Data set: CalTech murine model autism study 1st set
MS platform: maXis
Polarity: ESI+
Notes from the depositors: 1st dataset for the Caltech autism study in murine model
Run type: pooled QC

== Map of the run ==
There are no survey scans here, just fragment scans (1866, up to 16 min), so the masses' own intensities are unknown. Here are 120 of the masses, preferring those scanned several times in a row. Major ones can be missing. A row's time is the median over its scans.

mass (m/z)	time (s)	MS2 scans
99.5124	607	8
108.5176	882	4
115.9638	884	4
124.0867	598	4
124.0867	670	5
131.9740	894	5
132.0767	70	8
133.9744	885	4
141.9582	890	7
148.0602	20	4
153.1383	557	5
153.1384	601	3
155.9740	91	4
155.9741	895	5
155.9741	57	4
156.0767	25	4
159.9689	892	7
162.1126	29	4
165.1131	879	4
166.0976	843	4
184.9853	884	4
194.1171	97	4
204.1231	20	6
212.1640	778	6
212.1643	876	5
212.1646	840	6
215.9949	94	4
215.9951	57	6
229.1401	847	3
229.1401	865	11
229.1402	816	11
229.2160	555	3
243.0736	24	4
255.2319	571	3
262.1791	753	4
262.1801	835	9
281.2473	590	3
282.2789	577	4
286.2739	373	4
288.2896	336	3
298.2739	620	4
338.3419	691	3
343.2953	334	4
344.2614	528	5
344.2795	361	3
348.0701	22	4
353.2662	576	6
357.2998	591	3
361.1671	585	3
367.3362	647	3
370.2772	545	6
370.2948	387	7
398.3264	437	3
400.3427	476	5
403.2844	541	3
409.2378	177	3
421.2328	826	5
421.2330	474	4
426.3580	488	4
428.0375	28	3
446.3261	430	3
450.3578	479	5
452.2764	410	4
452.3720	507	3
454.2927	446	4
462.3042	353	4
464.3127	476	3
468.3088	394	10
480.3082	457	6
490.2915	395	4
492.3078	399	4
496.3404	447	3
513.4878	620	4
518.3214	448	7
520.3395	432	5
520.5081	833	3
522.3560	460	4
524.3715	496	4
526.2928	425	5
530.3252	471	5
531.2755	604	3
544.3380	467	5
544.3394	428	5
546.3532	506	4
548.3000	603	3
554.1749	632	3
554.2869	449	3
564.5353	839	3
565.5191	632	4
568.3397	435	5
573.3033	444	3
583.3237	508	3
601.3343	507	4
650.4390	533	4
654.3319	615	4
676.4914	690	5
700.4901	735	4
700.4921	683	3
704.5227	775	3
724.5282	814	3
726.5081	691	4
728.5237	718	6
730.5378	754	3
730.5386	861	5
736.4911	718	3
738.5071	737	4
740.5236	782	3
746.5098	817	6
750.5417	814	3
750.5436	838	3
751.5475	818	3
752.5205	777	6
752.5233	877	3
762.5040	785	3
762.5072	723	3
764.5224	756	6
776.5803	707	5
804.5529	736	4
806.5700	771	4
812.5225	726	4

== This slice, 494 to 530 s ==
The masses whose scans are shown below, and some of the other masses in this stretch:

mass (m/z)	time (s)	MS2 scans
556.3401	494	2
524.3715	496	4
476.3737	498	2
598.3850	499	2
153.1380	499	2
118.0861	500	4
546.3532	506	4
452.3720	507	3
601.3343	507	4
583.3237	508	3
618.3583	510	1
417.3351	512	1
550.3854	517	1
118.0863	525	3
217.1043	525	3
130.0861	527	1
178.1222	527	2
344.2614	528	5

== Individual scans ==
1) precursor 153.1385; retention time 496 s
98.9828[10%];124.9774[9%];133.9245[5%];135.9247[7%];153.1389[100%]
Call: Tentative composition C9H17N2+. A better scan would help confirm this.

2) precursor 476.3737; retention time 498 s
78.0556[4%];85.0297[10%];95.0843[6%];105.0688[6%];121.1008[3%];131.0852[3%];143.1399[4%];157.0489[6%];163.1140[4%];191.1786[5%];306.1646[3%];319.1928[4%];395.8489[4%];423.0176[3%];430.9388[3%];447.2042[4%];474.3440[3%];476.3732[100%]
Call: Tentative composition C29H50NO4+.

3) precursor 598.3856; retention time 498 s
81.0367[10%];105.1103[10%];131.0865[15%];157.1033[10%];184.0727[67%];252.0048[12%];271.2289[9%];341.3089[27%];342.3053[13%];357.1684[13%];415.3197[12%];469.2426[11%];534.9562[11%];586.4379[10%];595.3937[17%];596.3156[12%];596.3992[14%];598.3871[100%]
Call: Tentative composition C32H57NO7P+. (p = 0.59).
Assigned peaks:
  m/z 131.0865 C10H11+
  m/z 184.0727 C5H15NO4P+
  m/z 252.0048 C10H7NO5P+
  m/z 271.2289 C19H29N+•
  m/z 341.3089 C24H39N+•
  m/z 357.1684 C17H28NO5P+•
  m/z 415.3197 C27H43O3+ (C5H14NO4P lost)
  m/z 598.3871 C32H57NO7P+ (precursor)

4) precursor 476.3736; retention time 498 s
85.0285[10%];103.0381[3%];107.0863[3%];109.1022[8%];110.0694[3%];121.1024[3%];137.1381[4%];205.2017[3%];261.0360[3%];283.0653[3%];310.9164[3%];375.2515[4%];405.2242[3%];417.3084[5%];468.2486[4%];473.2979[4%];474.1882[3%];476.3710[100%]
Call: Tentative composition C29H50NO4+.

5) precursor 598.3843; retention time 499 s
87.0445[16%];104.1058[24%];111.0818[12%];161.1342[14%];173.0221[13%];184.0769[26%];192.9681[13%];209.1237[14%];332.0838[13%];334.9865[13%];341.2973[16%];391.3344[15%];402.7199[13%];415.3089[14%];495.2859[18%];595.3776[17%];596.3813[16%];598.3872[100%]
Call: Ion C32H57NO7P+, likely [M+H]+ of C32H56NO7P; structure open.

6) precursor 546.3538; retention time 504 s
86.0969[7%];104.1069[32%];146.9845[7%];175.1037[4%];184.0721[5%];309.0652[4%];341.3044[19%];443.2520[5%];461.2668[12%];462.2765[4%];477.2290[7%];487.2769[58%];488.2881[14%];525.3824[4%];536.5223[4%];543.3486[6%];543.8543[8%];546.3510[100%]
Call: [M+Na]+ of LPC 18:0, C26H54NO7P. (p = 0.93).
Assigned peaks:
  m/z 86.0969 C5H12N+
  m/z 104.1069 C5H14NO+
  m/z 146.9845 C4H4O4P+
  m/z 341.3044 C21H41O3+
  m/z 443.2520 C21H41NaO6P+ (C5H13NO lost)
  m/z 487.2769 C23H45NaO7P+ (C3H9N lost)
  m/z 546.3510 C26H54NNaO7P+ (precursor)

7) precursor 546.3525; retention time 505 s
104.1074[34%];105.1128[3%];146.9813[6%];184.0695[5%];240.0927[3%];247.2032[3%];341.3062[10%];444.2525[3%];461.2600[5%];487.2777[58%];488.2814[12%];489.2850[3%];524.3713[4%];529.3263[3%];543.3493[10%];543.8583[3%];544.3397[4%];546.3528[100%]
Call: Tentative: LPC 18:0 (C26H54NO7P, [M+Na]+). The spectrum gives chain length, not branching or attachment site. Class: lysophosphatidylcholine.
Assigned peaks:
  m/z 104.1074 C5H14NO+
  m/z 146.9813 C2H5NaO4P+
  m/z 341.3062 C21H41O3+
  m/z 487.2777 C23H45NaO7P+ (C3H9N lost)
  m/z 546.3528 C26H54NNaO7P+ (precursor)

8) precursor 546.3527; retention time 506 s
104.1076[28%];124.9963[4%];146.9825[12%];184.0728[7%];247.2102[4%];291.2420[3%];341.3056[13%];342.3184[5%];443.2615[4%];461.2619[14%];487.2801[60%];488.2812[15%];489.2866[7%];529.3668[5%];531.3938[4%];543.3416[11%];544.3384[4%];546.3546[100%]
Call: Likely the lipid LPC 18:0 (C26H54NO7P, [M+Na]+). (p = 0.90).
Assigned peaks:
  m/z 104.1076 C5H14NO+
  m/z 146.9825 C2H5NaO4P+
  m/z 341.3056 C21H41O3+
  m/z 461.2619 C21H43NaO7P+ (C5H11N lost)
  m/z 487.2801 C23H45NaO7P+ (C3H9N lost)
  m/z 546.3546 C26H54NNaO7P+ (precursor)

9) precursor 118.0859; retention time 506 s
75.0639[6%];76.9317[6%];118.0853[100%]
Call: Tentative composition C5H12NO2+. A better scan would help confirm this.

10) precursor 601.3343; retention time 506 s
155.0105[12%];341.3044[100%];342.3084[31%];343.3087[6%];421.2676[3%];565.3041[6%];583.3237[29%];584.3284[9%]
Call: [M+H]+ of LPI 18:0, C27H53O12P. (p = 0.93).
Assigned peaks:
  m/z 155.0105 C3H8O5P+
  m/z 341.3044 C21H41O3+
  m/z 583.3237 C27H52O11P+ (H2O lost)

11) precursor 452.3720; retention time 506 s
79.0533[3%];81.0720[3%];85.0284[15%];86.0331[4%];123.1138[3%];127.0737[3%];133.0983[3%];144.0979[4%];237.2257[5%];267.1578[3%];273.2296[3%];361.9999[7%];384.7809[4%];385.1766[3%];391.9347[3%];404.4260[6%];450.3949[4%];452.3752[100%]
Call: Tentative composition C27H50NO4+.

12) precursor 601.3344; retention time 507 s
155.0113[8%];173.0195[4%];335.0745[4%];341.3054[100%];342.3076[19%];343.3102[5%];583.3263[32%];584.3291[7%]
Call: [M+H]+ of LPI 18:0, C27H53O12P. (p = 0.94).
Assigned peaks:
  m/z 155.0113 C3H8O5P+
  m/z 173.0195 C3H10O6P+
  m/z 335.0745 C9H20O11P+
  m/z 341.3054 C21H41O3+
  m/z 583.3263 C27H52O11P+ (H2O lost)

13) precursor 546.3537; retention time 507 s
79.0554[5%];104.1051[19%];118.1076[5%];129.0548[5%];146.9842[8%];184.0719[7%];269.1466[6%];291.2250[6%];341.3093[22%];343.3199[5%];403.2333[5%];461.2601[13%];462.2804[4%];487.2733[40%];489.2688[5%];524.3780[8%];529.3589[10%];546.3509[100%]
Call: Tentative composition C26H54NNaO7P+.

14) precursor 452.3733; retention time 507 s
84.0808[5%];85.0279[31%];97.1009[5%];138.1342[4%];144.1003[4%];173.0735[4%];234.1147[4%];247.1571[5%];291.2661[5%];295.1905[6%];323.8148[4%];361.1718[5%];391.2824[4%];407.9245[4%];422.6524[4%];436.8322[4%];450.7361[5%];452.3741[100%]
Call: Tentative composition C27H50NO4+.

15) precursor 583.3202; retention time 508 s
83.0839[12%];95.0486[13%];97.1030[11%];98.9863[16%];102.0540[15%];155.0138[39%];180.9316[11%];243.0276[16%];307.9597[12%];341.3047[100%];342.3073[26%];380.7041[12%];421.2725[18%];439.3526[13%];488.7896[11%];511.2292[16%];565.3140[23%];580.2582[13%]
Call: Elutes with scan 10, and the two masses fit one molecule, C27H53O12P, as [M+H]+ there and [M+H-H2O]+ here. The ion is then C27H52O11P+.
Assigned peaks:
  m/z 95.0486 C6H7O+
  m/z 341.3047 C21H41O3+
  m/z 421.2725 C21H42O6P+ (C6H10O5 lost)
  m/z 511.2292 C22H40O11P+ (C5H12 lost)
  m/z 565.3140 C27H50O10P+ (H2O lost)

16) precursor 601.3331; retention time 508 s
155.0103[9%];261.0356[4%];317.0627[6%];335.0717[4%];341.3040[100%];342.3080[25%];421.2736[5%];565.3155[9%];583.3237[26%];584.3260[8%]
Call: [M+H]+ of LPI 18:0, C27H53O12P. (p = 0.94).
Assigned peaks:
  m/z 155.0103 C3H8O5P+
  m/z 317.0627 C9H18O10P+
  m/z 335.0717 C9H20O11P+
  m/z 341.3040 C21H41O3+
  m/z 421.2736 C21H42O6P+ (C6H12O6 lost)
  m/z 565.3155 C27H50O10P+ (2 H2O lost)
  m/z 583.3237 C27H52O11P+ (H2O lost)

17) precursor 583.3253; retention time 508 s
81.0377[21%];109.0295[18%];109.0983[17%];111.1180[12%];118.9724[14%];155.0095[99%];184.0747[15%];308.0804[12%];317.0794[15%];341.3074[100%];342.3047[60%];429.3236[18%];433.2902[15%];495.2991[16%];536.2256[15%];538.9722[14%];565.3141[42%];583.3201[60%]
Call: Elutes with scan 10, and together they fit one molecule, C27H53O12P, as [M+H]+ there and [M+H-H2O]+ here. Tentatively the lipid LPI 18:0 (C27H53O12P, [M+H-H2O]+). (p = 0.58).
Assigned peaks:
  m/z 109.0295 C6H5O2+
  m/z 155.0095 C3H8O5P+
  m/z 308.0804 C15H17O5P+•
  m/z 341.3074 C21H41O3+
  m/z 429.3236 C24H45O6+ (C3H7O5P lost)
  m/z 565.3141 C27H50O10P+ (H2O lost)
  m/z 583.3201 C27H52O11P+ (precursor)

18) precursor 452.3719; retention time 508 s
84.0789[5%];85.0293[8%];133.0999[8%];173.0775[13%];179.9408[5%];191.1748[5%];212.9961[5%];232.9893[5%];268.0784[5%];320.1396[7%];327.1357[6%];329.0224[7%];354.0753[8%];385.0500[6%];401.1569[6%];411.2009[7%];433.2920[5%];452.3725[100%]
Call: Tentative composition C27H50NO4+. A better scan would help confirm this.

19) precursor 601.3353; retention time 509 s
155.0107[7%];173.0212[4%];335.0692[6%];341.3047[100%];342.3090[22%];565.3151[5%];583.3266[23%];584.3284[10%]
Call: [M+H]+ of LPI 18:0, C27H53O12P. (p = 0.94).
Assigned peaks:
  m/z 155.0107 C3H8O5P+
  m/z 341.3047 C21H41O3+
  m/z 565.3151 C27H50O10P+ (2 H2O lost)
  m/z 583.3266 C27H52O11P+ (H2O lost)

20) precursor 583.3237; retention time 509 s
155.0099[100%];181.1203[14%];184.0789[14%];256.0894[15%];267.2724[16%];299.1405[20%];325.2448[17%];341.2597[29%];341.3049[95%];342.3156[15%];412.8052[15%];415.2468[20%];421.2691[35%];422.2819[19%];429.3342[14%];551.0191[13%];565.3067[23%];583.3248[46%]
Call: Appears at about the same time as scan 10, and together they fit one molecule, C27H53O12P, as [M+H]+ there and [M+H-H2O]+ here. Tentatively the lipid LPI 18:0 (C27H53O12P, [M+H-H2O]+). (p = 0.58).
Assigned peaks:
  m/z 155.0099 C3H8O5P+
  m/z 256.0894 C19H12O+•
  m/z 299.1405 C15H24O4P+
  m/z 341.3049 C21H41O3+
  m/z 421.2691 C21H42O6P+ (C6H10O5 lost)
  m/z 583.3248 C27H52O11P+ (precursor)

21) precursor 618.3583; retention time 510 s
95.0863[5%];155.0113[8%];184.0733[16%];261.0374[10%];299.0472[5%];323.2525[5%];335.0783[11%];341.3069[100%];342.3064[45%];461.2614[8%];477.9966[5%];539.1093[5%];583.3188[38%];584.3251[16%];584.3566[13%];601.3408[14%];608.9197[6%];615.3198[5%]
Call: Comes out with scan 10, and together they fit one molecule, C27H53O12P, as [M+H]+ there and [M+NH4]+ here. That would make the ion C27H57NO12P+.
Assigned peaks:
  m/z 95.0863 C7H11+
  m/z 155.0113 C3H8O5P+
  m/z 184.0733 C5H15NO4P+

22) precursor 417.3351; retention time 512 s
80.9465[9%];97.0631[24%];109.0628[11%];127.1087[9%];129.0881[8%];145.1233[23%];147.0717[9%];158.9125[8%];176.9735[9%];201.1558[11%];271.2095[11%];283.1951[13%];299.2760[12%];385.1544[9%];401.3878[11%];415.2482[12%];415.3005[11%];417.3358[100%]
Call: Tentative composition C27H45O3+.

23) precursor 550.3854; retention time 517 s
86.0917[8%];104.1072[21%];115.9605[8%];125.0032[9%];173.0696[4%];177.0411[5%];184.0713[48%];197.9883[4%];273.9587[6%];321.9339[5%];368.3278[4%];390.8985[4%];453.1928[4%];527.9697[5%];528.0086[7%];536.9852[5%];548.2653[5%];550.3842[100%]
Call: lysophosphatidylcholine; LPC 20:1; C28H56NO7P; [M+H]+.
Assigned peaks:
  m/z 104.1072 C5H14NO+
  m/z 550.3842 C28H57NO7P+ (precursor)

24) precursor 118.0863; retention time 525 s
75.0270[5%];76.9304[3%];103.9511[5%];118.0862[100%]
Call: Tentative composition C5H12NO2+.

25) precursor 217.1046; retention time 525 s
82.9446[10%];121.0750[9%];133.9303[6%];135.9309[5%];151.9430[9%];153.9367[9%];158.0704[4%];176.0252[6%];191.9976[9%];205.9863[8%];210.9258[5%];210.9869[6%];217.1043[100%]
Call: Reads as inorganic or metal-containing ion. A better scan would help confirm this. (p = 0.78)

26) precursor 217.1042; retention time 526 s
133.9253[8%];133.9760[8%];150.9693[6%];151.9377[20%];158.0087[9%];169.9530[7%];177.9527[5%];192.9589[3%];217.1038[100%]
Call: Reads as inorganic or metal-containing ion. A better scan would help confirm this. (p = 0.73)

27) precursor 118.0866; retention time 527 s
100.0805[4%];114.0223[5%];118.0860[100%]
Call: Tentative composition C5H12NO2+. A better scan would help confirm this.

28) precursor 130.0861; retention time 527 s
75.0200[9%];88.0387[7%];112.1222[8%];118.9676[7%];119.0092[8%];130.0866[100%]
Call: Ion C6H12NO2+, likely [M+H]+ of C6H11NO2; structure open.

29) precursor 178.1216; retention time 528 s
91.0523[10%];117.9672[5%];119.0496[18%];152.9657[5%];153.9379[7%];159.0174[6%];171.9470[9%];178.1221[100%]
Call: Tentative composition C11H16NO+.

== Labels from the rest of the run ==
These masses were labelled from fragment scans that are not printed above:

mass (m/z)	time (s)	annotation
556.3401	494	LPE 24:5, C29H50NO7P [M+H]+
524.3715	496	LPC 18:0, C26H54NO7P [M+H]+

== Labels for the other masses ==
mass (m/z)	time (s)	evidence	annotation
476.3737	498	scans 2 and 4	tentatively C29H50NO4+
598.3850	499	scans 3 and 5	probably C32H56NO7P [M+H]+
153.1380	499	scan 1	tentatively C9H17N2+
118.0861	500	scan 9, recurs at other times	tentatively C5H12NO2+ (perhaps background, or a peak's tail)
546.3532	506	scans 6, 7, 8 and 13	LPC 18:0, C26H54NO7P [M+Na]+
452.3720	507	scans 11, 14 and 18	tentatively C27H50NO4+
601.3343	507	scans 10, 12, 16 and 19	LPI 18:0, C27H53O12P [M+H]+
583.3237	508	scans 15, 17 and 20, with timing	probably [M+H-H2O]+ of the molecule that gives 601.3343 (LPI 18:0)
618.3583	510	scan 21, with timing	probably [M+NH4]+ of the molecule that gives 601.3343 (LPI 18:0)
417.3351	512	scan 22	tentatively C27H45O3+
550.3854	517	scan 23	LPC 20:1, C28H56NO7P [M+H]+
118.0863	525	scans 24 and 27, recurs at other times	tentatively C5H12NO2+ (perhaps background, or a peak's tail)
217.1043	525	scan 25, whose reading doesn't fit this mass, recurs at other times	unknown (perhaps background, or a peak's tail)
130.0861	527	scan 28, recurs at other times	probably C6H11NO2 [M+H]+ (perhaps background, or a peak's tail)
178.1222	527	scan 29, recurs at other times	tentatively C11H16NO+ (perhaps background, or a peak's tail)
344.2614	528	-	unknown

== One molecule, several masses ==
- At 507 s, 3 masses probably come from one molecule, LPI 18:0 (C27H53O12P): 601.3343 [M+H]+, 618.3583 [M+NH4]+ and 583.3237 [M+H-H2O]+.